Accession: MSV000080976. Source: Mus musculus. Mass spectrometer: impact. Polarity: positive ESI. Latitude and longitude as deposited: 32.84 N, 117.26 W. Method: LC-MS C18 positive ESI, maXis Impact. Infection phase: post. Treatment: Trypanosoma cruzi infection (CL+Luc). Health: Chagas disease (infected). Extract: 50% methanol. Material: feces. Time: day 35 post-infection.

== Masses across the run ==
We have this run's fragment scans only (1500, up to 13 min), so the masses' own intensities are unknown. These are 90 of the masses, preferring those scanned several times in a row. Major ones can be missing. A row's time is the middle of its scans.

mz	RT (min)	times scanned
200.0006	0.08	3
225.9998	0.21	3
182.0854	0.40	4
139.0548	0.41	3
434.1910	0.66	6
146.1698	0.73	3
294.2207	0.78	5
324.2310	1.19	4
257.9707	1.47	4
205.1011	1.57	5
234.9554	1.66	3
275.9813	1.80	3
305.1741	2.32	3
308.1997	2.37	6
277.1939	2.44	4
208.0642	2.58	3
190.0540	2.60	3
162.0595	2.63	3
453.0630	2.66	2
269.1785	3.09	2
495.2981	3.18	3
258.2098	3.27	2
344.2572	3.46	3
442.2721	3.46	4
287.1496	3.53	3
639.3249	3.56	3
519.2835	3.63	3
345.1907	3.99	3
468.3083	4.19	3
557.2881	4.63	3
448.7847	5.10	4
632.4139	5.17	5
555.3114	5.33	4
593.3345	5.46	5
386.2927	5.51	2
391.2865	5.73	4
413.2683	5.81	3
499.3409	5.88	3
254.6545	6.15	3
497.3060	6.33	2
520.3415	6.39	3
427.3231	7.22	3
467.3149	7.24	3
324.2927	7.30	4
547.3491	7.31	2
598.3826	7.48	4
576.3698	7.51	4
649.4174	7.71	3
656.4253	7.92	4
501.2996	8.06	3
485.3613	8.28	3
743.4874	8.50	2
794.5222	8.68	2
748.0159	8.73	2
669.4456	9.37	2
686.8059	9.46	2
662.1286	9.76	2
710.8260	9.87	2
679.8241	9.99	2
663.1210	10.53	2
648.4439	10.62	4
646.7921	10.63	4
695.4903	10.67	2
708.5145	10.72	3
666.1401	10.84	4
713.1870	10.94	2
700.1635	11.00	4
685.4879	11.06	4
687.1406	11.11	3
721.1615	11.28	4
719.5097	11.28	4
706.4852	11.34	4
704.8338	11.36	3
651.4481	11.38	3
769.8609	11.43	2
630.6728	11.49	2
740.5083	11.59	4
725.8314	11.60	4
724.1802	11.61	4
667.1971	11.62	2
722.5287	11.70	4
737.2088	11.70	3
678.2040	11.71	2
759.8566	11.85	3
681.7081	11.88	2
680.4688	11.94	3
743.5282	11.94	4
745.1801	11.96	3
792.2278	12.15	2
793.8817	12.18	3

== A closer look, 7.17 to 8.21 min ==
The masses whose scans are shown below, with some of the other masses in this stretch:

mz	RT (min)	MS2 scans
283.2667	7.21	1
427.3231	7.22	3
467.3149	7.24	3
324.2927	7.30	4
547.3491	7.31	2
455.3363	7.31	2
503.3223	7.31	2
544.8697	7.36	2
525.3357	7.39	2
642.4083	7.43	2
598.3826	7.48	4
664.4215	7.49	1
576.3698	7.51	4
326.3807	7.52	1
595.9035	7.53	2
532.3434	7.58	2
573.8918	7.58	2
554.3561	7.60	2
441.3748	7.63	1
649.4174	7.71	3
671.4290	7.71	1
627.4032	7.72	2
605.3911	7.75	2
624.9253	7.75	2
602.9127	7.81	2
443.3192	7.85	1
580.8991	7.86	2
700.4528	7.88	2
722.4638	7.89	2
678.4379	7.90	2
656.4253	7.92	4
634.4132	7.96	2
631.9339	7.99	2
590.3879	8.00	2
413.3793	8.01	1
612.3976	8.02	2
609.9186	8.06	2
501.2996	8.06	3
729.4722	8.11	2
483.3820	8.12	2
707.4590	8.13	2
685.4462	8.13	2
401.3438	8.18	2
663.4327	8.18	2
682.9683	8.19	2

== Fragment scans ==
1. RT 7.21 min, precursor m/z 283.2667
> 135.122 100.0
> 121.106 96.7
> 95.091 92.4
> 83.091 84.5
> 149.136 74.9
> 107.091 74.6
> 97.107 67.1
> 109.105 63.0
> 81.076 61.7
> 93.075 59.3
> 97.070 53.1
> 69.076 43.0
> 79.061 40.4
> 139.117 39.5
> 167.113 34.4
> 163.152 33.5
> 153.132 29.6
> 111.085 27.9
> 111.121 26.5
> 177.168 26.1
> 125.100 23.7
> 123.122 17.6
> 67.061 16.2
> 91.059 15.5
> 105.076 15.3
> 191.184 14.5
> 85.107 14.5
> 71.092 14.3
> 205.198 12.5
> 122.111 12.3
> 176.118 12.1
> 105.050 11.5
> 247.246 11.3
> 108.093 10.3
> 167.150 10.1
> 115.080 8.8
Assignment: Best ion formula, uncertain: C18H35O2+. A better scan would help confirm this. Much of the strong signal is not assigned to this ion.

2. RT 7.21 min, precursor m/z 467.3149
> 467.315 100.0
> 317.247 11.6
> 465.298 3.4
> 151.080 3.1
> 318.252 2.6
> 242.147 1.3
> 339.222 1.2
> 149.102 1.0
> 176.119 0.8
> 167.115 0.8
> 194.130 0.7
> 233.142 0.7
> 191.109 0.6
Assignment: Best ion formula, uncertain: C28H44NaO4+. A better scan would help confirm this.

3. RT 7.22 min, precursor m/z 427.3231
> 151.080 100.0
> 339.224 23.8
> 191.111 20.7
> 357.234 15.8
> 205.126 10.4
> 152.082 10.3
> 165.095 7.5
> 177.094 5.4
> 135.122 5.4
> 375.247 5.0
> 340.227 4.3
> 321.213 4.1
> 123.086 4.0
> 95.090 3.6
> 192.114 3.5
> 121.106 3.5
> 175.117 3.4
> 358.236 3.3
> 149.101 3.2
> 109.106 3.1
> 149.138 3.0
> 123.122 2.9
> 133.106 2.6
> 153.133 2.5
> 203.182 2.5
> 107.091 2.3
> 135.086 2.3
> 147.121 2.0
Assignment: C28H43O3+; most likely C28H42O3 as [M+H]+. No structure assigned. Much of the strong signal is not assigned to this ion.

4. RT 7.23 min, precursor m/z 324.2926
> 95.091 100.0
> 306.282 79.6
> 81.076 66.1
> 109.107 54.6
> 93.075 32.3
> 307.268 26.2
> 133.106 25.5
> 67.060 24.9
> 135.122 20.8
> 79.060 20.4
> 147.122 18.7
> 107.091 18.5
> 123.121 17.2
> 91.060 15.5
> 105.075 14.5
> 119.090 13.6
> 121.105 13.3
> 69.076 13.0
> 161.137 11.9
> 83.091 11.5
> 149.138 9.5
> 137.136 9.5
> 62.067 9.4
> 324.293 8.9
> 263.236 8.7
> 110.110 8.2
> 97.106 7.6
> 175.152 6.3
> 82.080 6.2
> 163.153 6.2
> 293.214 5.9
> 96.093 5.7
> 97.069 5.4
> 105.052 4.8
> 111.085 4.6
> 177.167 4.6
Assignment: Best ion formula, uncertain: C20H38NO2+. A better scan would help confirm this. Much of the strong signal is not assigned to this ion.

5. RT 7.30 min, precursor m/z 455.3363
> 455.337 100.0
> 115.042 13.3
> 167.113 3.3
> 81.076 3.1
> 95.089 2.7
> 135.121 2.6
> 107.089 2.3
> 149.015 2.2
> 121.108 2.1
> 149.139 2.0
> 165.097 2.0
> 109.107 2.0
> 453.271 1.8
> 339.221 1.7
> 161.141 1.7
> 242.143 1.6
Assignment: Best ion formula, uncertain: C24H48NaO6+. A better scan would help confirm this.

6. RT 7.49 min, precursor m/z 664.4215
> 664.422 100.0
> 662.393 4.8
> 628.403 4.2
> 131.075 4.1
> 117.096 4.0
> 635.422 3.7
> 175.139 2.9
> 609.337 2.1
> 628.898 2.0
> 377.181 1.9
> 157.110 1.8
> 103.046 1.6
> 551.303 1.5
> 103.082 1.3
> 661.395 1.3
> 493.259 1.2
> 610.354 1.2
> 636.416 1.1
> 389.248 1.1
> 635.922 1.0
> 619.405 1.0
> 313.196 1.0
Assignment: Precursor loses 2 H2O to 628.403, CH3NO to 619.405. No confident formula. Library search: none.

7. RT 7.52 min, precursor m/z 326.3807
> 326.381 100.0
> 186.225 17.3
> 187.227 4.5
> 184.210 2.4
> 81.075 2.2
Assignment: Best ion formula, uncertain: C22H48N+.

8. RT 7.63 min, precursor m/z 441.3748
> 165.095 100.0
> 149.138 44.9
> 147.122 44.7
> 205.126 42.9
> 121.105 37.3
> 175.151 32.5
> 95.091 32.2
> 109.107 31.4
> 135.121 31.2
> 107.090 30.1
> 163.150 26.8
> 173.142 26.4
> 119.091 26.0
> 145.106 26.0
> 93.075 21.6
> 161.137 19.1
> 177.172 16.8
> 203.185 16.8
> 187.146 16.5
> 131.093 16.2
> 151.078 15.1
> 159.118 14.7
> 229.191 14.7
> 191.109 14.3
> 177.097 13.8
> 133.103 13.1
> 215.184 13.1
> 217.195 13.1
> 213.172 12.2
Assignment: Best ion formula, uncertain: C30H49O2+. Much of the strong signal is not assigned to this ion.

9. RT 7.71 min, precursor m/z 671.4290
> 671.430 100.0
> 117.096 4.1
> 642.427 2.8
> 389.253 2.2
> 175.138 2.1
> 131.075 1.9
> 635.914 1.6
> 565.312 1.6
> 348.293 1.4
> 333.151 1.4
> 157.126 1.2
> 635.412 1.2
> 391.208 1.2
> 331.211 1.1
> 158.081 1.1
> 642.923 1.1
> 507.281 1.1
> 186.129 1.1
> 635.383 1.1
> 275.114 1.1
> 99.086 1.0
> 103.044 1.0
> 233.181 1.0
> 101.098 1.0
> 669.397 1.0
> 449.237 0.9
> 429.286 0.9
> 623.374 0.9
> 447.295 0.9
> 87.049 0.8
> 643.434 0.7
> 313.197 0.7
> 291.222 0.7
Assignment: Precursor loses CO to 643.434, 2 H2O to 635.412. Fragments with one fitting formula: 101.098 C6H13O+. No confident formula. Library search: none.

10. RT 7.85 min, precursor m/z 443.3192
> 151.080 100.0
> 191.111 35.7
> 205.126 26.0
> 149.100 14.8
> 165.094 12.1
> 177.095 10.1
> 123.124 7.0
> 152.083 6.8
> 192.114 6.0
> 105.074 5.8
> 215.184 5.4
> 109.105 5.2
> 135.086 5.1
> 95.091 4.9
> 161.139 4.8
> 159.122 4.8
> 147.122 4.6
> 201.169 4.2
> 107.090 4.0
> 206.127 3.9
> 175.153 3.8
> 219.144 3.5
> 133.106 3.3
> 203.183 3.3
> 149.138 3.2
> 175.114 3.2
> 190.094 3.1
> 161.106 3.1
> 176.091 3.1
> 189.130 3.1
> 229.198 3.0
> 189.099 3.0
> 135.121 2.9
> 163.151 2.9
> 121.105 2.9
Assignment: Best ion formula, uncertain: C28H43O4+. A better scan would help confirm this. Much of the strong signal is not assigned to this ion.

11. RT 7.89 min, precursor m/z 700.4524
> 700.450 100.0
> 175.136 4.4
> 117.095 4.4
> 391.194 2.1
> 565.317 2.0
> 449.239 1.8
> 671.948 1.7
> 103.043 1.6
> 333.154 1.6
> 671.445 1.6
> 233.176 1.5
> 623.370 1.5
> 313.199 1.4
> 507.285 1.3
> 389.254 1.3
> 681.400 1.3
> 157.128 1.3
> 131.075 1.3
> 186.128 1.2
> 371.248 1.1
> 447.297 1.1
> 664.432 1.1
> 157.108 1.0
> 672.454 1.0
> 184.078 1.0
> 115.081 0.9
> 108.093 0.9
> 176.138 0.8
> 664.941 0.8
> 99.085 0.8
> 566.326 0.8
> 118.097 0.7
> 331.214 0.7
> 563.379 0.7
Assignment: Precursor loses CO to 672.454, 2 H2O to 664.432. No confident formula. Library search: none.

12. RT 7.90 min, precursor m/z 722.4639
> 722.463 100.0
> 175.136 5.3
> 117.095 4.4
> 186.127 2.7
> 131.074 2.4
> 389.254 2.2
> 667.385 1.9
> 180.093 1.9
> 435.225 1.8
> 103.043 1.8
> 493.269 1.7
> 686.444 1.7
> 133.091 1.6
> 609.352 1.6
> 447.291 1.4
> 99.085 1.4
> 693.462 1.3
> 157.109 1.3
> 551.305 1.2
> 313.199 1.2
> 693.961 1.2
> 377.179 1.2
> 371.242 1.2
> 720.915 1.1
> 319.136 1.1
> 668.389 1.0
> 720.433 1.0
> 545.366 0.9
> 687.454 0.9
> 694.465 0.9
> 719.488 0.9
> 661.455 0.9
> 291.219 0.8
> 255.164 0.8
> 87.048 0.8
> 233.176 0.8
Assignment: Precursor loses CO to 694.465, 2 H2O to 686.444. No confident formula. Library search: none.

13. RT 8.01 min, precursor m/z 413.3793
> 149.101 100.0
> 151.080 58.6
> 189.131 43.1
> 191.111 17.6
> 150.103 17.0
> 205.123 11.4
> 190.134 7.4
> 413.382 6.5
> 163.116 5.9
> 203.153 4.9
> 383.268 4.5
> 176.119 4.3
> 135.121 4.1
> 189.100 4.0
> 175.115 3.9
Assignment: Best ion formula, uncertain: C29H49O+. A better scan would help confirm this. Much of the strong signal is not assigned to this ion.

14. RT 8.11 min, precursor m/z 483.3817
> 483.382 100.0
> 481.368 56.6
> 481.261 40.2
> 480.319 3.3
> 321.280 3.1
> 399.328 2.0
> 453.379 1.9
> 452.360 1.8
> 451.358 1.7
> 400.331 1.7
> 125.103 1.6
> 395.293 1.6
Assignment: Best ion formula, uncertain: C30H52NaO3+. A better scan would help confirm this.

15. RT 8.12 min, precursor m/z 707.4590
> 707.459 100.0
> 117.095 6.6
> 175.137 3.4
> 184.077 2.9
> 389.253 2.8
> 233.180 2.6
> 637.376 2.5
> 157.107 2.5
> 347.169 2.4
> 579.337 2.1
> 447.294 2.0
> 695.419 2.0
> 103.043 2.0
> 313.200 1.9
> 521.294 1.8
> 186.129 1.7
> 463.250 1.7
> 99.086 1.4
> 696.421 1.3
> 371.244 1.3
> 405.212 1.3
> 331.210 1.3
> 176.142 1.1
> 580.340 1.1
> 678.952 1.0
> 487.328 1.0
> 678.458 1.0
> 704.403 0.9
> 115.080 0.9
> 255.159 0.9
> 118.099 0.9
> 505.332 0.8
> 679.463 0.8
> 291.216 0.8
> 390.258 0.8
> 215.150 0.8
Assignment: Best ion formula, uncertain: C34H68NaO13+. A better scan would help confirm this.

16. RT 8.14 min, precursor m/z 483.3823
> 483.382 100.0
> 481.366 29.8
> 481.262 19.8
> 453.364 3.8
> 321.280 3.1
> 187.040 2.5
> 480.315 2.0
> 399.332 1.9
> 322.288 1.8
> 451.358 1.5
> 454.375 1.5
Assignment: Best ion formula, uncertain: C30H52NaO3+. A better scan would help confirm this.

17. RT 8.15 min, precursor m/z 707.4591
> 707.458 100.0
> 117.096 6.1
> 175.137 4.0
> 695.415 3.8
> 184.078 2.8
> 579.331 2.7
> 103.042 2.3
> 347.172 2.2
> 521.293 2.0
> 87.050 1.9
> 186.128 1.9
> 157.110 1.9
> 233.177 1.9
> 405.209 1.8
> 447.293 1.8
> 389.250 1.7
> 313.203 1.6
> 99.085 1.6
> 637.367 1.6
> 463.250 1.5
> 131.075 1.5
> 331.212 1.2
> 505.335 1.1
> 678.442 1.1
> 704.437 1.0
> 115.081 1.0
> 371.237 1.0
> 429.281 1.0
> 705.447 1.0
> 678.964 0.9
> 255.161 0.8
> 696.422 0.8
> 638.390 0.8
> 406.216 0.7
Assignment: Best ion formula, uncertain: C34H68NaO13+. A better scan would help confirm this.

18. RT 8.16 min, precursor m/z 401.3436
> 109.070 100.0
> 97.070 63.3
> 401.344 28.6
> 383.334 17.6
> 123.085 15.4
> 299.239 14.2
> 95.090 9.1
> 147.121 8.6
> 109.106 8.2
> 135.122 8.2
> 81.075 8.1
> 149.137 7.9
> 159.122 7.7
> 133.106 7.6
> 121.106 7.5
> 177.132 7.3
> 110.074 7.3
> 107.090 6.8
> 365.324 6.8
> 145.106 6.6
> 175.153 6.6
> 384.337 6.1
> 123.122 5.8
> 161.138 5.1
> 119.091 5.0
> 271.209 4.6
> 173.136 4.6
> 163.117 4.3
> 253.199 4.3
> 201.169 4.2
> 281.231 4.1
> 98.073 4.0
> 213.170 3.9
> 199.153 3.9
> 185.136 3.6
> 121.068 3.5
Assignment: C27H45O2+; most likely C27H44O2 as [M+H]+. No structure assigned. Much of the strong signal is not assigned to this ion.

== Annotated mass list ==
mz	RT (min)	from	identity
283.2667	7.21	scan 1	tentatively C18H35O2+ (the spectrum may be mixed)
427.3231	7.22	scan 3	probably C28H42O3 [M+H]+ (the spectrum may be mixed)
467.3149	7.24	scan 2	tentatively C28H44NaO4+
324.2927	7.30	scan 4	tentatively C20H38NO2+ (the spectrum may be mixed)
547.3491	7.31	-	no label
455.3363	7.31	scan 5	tentatively C24H48NaO6+
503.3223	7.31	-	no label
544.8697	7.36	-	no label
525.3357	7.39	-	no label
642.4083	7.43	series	probably an ethoxylated polymer, in a series 44.026 Da apart in neutral mass
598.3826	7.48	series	probably an ethoxylated polymer, in a series 44.026 Da apart in neutral mass
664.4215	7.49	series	probably an ethoxylated polymer, in a series 44.026 Da apart in neutral mass
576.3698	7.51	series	probably an ethoxylated polymer, in a series 44.026 Da apart in neutral mass
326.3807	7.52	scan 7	tentatively C22H48N+
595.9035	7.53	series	probably an ethoxylated polymer, in a series 44.026 Da apart in neutral mass
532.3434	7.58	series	probably an ethoxylated polymer, in a series 44.026 Da apart in neutral mass
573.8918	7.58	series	probably an ethoxylated polymer, in a series 44.026 Da apart in neutral mass
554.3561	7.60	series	probably an ethoxylated polymer, in a series 44.026 Da apart in neutral mass
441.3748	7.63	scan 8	tentatively C30H49O2+ (the spectrum may be mixed)
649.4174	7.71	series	probably an ethoxylated polymer, in a series 44.026 Da apart in neutral mass
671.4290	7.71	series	probably an ethoxylated polymer, in a series 44.026 Da apart in neutral mass
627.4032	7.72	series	probably an ethoxylated polymer, in a series 44.026 Da apart in neutral mass
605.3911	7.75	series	probably an ethoxylated polymer, in a series 44.026 Da apart in neutral mass
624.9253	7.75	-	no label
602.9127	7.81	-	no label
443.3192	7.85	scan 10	tentatively C28H43O4+ (the spectrum may be mixed)
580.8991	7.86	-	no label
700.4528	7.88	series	probably an ethoxylated polymer, in a series 44.026 Da apart in neutral mass
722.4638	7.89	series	probably an ethoxylated polymer, in a series 44.026 Da apart in neutral mass
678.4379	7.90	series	probably an ethoxylated polymer, in a series 44.026 Da apart in neutral mass
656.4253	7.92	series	probably an ethoxylated polymer, in a series 44.026 Da apart in neutral mass
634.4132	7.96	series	probably an ethoxylated polymer, in a series 44.026 Da apart in neutral mass
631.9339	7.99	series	probably an ethoxylated polymer, in a series 44.026 Da apart in neutral mass
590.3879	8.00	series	probably an ethoxylated polymer, in a series 44.026 Da apart in neutral mass
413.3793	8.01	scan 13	tentatively C29H49O+ (the spectrum may be mixed)
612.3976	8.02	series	probably an ethoxylated polymer, in a series 44.026 Da apart in neutral mass
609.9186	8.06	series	probably an ethoxylated polymer, in a series 44.026 Da apart in neutral mass
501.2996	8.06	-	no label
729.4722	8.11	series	probably an ethoxylated polymer, in a series 44.026 Da apart in neutral mass
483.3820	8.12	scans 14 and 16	tentatively C30H52NaO3+
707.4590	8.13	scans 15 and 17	tentatively C34H68NaO13+, in a PEG-type series, so probably a contaminant
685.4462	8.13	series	probably an ethoxylated polymer, in a series 44.026 Da apart in neutral mass
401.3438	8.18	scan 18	probably C27H44O2 [M+H]+ (the spectrum may be mixed)
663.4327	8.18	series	probably an ethoxylated polymer, in a series 44.026 Da apart in neutral mass
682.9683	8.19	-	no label